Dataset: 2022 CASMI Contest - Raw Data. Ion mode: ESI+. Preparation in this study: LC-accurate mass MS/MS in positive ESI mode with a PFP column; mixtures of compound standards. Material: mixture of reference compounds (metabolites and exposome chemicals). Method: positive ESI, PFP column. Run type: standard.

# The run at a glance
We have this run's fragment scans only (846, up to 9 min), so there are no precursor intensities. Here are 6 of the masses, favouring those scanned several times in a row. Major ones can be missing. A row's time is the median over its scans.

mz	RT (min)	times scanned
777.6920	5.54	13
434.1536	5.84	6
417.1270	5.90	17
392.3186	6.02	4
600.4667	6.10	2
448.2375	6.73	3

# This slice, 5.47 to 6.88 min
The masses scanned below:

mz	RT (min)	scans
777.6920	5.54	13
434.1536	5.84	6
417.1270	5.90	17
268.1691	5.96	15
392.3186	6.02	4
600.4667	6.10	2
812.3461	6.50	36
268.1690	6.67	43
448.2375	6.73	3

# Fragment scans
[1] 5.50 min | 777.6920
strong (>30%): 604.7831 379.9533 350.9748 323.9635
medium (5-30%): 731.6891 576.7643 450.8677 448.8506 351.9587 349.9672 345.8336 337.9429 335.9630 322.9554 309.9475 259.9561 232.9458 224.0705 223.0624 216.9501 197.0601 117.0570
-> Ion formula C47H94NaO6+; adduct and structure open. Much of the strong signal is not assigned to this ion.

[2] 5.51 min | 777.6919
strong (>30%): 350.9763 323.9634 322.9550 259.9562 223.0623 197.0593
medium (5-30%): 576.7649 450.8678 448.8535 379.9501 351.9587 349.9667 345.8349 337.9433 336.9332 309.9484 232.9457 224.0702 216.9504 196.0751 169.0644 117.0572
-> Ion formula C47H94NaO6+; adduct and structure open. Much of the strong signal is not assigned to this ion.

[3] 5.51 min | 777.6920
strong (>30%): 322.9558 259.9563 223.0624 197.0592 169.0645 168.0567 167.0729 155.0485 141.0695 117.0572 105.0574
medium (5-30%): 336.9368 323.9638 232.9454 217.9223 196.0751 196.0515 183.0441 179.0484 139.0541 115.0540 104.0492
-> Ion formula C47H94NaO6+; adduct and structure open.

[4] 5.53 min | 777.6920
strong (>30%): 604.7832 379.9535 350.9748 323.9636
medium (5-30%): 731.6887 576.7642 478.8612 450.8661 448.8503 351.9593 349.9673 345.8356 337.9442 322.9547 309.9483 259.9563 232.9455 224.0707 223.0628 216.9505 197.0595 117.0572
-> Ion formula C47H94NaO6+; adduct and structure open. Much of the strong signal is not assigned to this ion.

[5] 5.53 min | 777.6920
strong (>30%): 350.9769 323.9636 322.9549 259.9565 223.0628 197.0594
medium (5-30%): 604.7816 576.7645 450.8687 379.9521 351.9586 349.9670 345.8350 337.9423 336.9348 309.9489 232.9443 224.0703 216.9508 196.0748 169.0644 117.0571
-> Ion formula C47H94NaO6+; adduct and structure open. Much of the strong signal is not assigned to this ion.

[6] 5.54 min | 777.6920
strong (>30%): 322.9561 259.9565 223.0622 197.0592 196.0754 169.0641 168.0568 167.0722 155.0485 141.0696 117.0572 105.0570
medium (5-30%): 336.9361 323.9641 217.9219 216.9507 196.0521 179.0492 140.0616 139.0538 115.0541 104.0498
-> Ion formula C47H94NaO6+; adduct and structure open.

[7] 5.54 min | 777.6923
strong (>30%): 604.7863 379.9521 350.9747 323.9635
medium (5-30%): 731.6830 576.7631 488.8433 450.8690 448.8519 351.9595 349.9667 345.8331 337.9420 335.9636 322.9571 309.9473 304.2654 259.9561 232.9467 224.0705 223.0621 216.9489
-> Ion formula C47H94NaO6+; adduct and structure open. Much of the strong signal is not assigned to this ion.

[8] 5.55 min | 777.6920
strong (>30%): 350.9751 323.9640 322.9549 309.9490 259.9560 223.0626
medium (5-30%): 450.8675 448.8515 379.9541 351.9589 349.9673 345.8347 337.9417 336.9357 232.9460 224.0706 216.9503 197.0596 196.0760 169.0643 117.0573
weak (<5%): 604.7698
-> Ion formula C47H94NaO6+; adduct and structure open. Much of the strong signal is not assigned to this ion.

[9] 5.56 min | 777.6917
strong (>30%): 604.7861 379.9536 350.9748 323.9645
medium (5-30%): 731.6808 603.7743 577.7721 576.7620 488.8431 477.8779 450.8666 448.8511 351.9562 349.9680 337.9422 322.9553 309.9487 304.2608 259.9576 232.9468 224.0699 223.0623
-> Ion formula C47H94NaO6+; adduct and structure open. Much of the strong signal is not assigned to this ion.

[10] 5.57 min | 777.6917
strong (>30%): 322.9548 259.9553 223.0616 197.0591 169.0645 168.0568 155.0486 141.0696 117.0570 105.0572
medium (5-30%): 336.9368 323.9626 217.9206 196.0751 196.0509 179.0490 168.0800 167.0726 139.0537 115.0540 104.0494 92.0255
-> Ion formula C47H94NaO6+; adduct and structure open.

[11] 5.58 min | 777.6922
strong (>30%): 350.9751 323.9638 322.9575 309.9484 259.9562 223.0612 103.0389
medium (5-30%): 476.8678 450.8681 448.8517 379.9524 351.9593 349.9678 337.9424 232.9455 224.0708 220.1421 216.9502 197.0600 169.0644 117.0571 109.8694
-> Ion formula C47H94NaO6+; adduct and structure open. Much of the strong signal is not assigned to this ion.

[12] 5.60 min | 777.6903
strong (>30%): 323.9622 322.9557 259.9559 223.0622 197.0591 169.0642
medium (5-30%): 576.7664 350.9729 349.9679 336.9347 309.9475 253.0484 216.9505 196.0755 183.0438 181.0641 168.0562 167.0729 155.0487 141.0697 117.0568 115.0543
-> Ion formula C47H94NaO6+; adduct and structure open. A better scan would help confirm this. Much of the strong signal is not assigned to this ion.

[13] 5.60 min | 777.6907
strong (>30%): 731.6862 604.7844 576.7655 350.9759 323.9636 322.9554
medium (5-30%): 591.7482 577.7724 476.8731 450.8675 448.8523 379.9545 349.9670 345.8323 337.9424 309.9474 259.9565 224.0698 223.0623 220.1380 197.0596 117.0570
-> Ion formula C47H94NaO6+; adduct and structure open. Much of the strong signal is not assigned to this ion.

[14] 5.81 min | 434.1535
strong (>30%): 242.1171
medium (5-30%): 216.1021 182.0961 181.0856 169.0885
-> Ion formula C21H25FN3O4S+; adduct and structure open.

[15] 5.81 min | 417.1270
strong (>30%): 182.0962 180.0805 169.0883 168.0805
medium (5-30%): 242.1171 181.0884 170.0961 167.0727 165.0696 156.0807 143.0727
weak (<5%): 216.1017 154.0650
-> Neutral formula C21H21FN2O4S ([M+H]+); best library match Ramatroban, SMILES O=C(O)CCn1c2c(c3ccccc31)CC(NS(=O)(=O)c1ccc(F)cc1)CC2.
Assigned peaks: 154.0650: C11H8N+; 156.0807: C11H10N+; 168.0805: C12H10N+; 169.0883: C12H11N+•; 170.0961: C12H12N+; 180.0805: C13H10N+; 182.0962: C13H12N+; 216.1017: C13H14NO2+; 242.1171: C15H16NO2+ loss of C6H6FNO2S

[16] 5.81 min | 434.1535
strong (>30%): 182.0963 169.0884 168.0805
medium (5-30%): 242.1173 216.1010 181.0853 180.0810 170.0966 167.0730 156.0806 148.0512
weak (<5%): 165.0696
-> Likely Ramatroban, O=C(O)CCn1c2c(c3ccccc31)CC(NS(=O)(=O)c1ccc(F)cc1)CC2 (C21H21FN2O4S, [M+NH4]+). (p = 0.72).
Assigned peaks: 156.0806: C11H10N+; 167.0730: C6H15O3S+; 169.0884: C12H11N+•; 181.0853: C10H13O3+; 216.1010: C13H14NO2+
Chance of each structure for C21H21FN2O4S [M+NH4]+: Ramatroban, O=C(O)CCn1c2c(c3ccccc31)CC(NS(=O)(=O)c1ccc(F)cc1)CC2 72%; COC(=O)Cn1c2c(c3ccccc31)CC(NS(=O)(=O)c1ccc(F)cc1)CC2 (in silico) 3%; other 25%

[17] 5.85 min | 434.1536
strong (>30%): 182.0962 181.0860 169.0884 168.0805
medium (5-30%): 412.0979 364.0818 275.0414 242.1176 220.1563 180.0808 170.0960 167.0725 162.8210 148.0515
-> Likely Ramatroban, O=C(O)CCn1c2c(c3ccccc31)CC(NS(=O)(=O)c1ccc(F)cc1)CC2 (C21H21FN2O4S, [M+NH4]+). (p = 0.73). Likely class: Indoles and derivatives.
Assigned peaks: 148.0515: C4H7FN3O2+; 169.0884: C12H11N+•; 170.0960: C12H12N+
Chance of each structure for C21H21FN2O4S [M+NH4]+: Ramatroban, O=C(O)CCn1c2c(c3ccccc31)CC(NS(=O)(=O)c1ccc(F)cc1)CC2 73%; COC(=O)Cn1c2c(c3ccccc31)CC(NS(=O)(=O)c1ccc(F)cc1)CC2 (in silico) 3%; other 24%

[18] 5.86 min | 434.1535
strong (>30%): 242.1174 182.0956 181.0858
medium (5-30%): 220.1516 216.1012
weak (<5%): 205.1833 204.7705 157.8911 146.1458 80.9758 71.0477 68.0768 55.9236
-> Likely Ramatroban, O=C(O)CCn1c2c(c3ccccc31)CC(NS(=O)(=O)c1ccc(F)cc1)CC2 (C21H21FN2O4S, [M+NH4]+). (p = 0.89). Likely class: Indoles and derivatives.
Assigned peaks: 181.0858: C10H13O3+; 216.1012: C13H14NO2+
Chance of each structure for C21H21FN2O4S [M+NH4]+: Ramatroban, O=C(O)CCn1c2c(c3ccccc31)CC(NS(=O)(=O)c1ccc(F)cc1)CC2 89%; other 11%

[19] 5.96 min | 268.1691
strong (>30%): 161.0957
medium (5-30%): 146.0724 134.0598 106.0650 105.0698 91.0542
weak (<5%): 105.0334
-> Likely formula C18H21NO ([M+H]+, ion C18H22NO+). (p = 1.00). Likely class: Benzene and substituted derivatives.
Assigned peaks: 91.0542: C7H7+ loss of C11H15NO; 105.0334: C7H5O+ loss of C11H17N; 105.0698: C8H9+ loss of C10H13NO; 106.0650: C7H8N+ loss of C11H14O; 134.0598: C8H8NO+ loss of C10H14; 146.0724: C10H10O+•; 161.0957: C11H13O+ loss of C7H9N
Chance of each structure for C18H21NO [M+H]+: 4-tert-butyl-N-(4-methylphenyl)benzamide, Cc1ccc(NC(=O)c2ccc(C(C)(C)C)cc2)cc1 25%; 4-tert-butyl-N-methyl-N-phenylbenzamide, CN(C(=O)c1ccc(C(C)(C)C)cc1)c1ccccc1 4%; other 71%

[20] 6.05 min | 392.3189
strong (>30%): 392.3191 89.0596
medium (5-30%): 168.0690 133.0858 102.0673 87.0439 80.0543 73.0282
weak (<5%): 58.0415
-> Tentative composition C21H46NO3S+. (p = 0.90).
Assigned peaks: 73.0282: C3H5O2+; 87.0439: C4H7O2+; 168.0690: C5H14NO3S+; 392.3191: C21H46NO3S+ (precursor)
Chance of each structure for C21H45NO3S [M+H]+: hexadecyl-dimethyl-(3-sulfopropyl)azanium, CCCCCCCCCCCCCCCC[N+](C)(C)CCCS(=O)(=O)[O-] 25%; other 75%

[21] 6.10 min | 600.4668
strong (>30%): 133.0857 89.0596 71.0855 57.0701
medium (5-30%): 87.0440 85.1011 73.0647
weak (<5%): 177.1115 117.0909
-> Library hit: Polidocanol; C30H62O10; [M+NH4]+; CCCCCCCCCCCCOCCOCCOCCOCCOCCOCCOCCOCCOCCO. Chain, branch and double-bond positions are not determined.
Assigned peaks: 57.0701: C4H9+; 71.0855: C5H11+; 73.0647: C4H9O+; 85.1011: C6H13+; 87.0440: C4H7O2+; 89.0596: C4H9O2+; 117.0909: C6H13O2+; 133.0857: C6H13O3+; 177.1115: C8H17O4+

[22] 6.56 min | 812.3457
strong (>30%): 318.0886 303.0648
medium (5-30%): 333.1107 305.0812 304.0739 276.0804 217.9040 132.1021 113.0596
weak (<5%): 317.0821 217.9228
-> Low-mass fragments fit 132.1021 C6H14NO2+, 113.0596 C6H9O2+.

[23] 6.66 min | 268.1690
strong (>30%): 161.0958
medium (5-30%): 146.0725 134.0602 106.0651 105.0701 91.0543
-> Likely formula C18H21NO ([M+H]+, ion C18H22NO+). (p = 1.00). Likely class: Benzene and substituted derivatives.
Assigned peaks: 91.0543: C7H7+ loss of C11H15NO; 105.0701: C8H9+ loss of C10H13NO; 106.0651: C7H8N+ loss of C11H14O; 134.0602: C8H8NO+ loss of C10H14; 146.0725: C10H10O+•; 161.0958: C11H13O+ loss of C7H9N
Chance of each structure for C18H21NO [M+H]+: 4-tert-butyl-N-(4-methylphenyl)benzamide, Cc1ccc(NC(=O)c2ccc(C(C)(C)C)cc2)cc1 25%; 4-tert-butyl-N-methyl-N-phenylbenzamide, CN(C(=O)c1ccc(C(C)(C)C)cc1)c1ccccc1 4%; other 71%

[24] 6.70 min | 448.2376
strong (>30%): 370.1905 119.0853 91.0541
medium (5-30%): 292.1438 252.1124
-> C30H29N3O, seen as [M+H]+. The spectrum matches 2-(2H-Benzotriazol-2-yl)-4,6-bis(1-methyl-1-phenylethyl)phenol, c12ccccc1nn(-c1cc(C(C)(C)c3ccccc3)cc(C(C)(C)c3ccccc3)c1O)n2 (MSI level 2).
Assigned peaks: 91.0541: C7H7+; 119.0853: C9H11+; 252.1124: C15H14N3O+ loss of C15H16; 292.1438: C18H18N3O+ loss of C12H12; 370.1905: C24H24N3O+ loss of C6H6

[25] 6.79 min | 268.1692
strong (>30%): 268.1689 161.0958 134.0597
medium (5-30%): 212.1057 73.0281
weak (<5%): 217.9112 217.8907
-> Likely formula C18H21NO ([M+H]+, ion C18H22NO+). (p = 0.93). Likely class: Benzene and substituted derivatives. A better scan would help confirm this.
Assigned peaks: 134.0597: C8H8NO+ loss of C10H14; 161.0958: C11H13O+ loss of C7H9N; 268.1689: C18H22NO+ (precursor)
Chance of each structure for C18H21NO [M+H]+: 4-tert-butyl-N-(4-methylphenyl)benzamide, Cc1ccc(NC(=O)c2ccc(C(C)(C)C)cc2)cc1 23%; 4-tert-butyl-N-methyl-N-phenylbenzamide, CN(C(=O)c1ccc(C(C)(C)C)cc1)c1ccccc1 4%; other 73%

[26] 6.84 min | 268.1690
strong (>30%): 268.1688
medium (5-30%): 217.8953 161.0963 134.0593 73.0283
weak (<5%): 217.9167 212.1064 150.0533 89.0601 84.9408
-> Likely formula C18H21NO ([M+H]+, ion C18H22NO+). (p = 0.93). Likely class: Benzene and substituted derivatives. A better scan would help confirm this.
Assigned peaks: 134.0593: C8H8NO+ loss of C10H14; 161.0963: C11H13O+ loss of C7H9N; 212.1064: C14H14NO+ loss of C4H8; 268.1688: C18H22NO+ (precursor)
Chance of each structure for C18H21NO [M+H]+: 4-tert-butyl-N-(4-methylphenyl)benzamide, Cc1ccc(NC(=O)c2ccc(C(C)(C)C)cc2)cc1 23%; 4-tert-butyl-N-methyl-N-phenylbenzamide, CN(C(=O)c1ccc(C(C)(C)C)cc1)c1ccccc1 4%; other 73%

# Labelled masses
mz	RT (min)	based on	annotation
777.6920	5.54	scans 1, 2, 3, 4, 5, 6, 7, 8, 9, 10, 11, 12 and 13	probably C47H94NaO6+ (the spectrum may be mixed)
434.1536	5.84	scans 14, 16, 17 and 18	likely Ramatroban, C21H21FN2O4S [M+NH4]+
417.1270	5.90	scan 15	putatively Ramatroban, C21H21FN2O4S [M+H]+
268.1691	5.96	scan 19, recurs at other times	probably C18H21NO [M+H]+ (perhaps background, or a peak's tail)
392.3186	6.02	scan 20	tentatively C21H46NO3S+
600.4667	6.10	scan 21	putatively Polidocanol or an isomer, C30H62O10 [M+NH4]+, usually a lab contaminant
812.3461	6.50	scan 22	not assigned
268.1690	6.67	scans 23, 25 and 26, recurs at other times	probably C18H21NO [M+H]+ (perhaps background, or a peak's tail)
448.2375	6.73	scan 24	putatively 2-(2H-Benzotriazol-2-yl)-4,6-bis(1-methyl-1-phenylethyl)phenol, C30H29N3O [M+H]+, usually a lab contaminant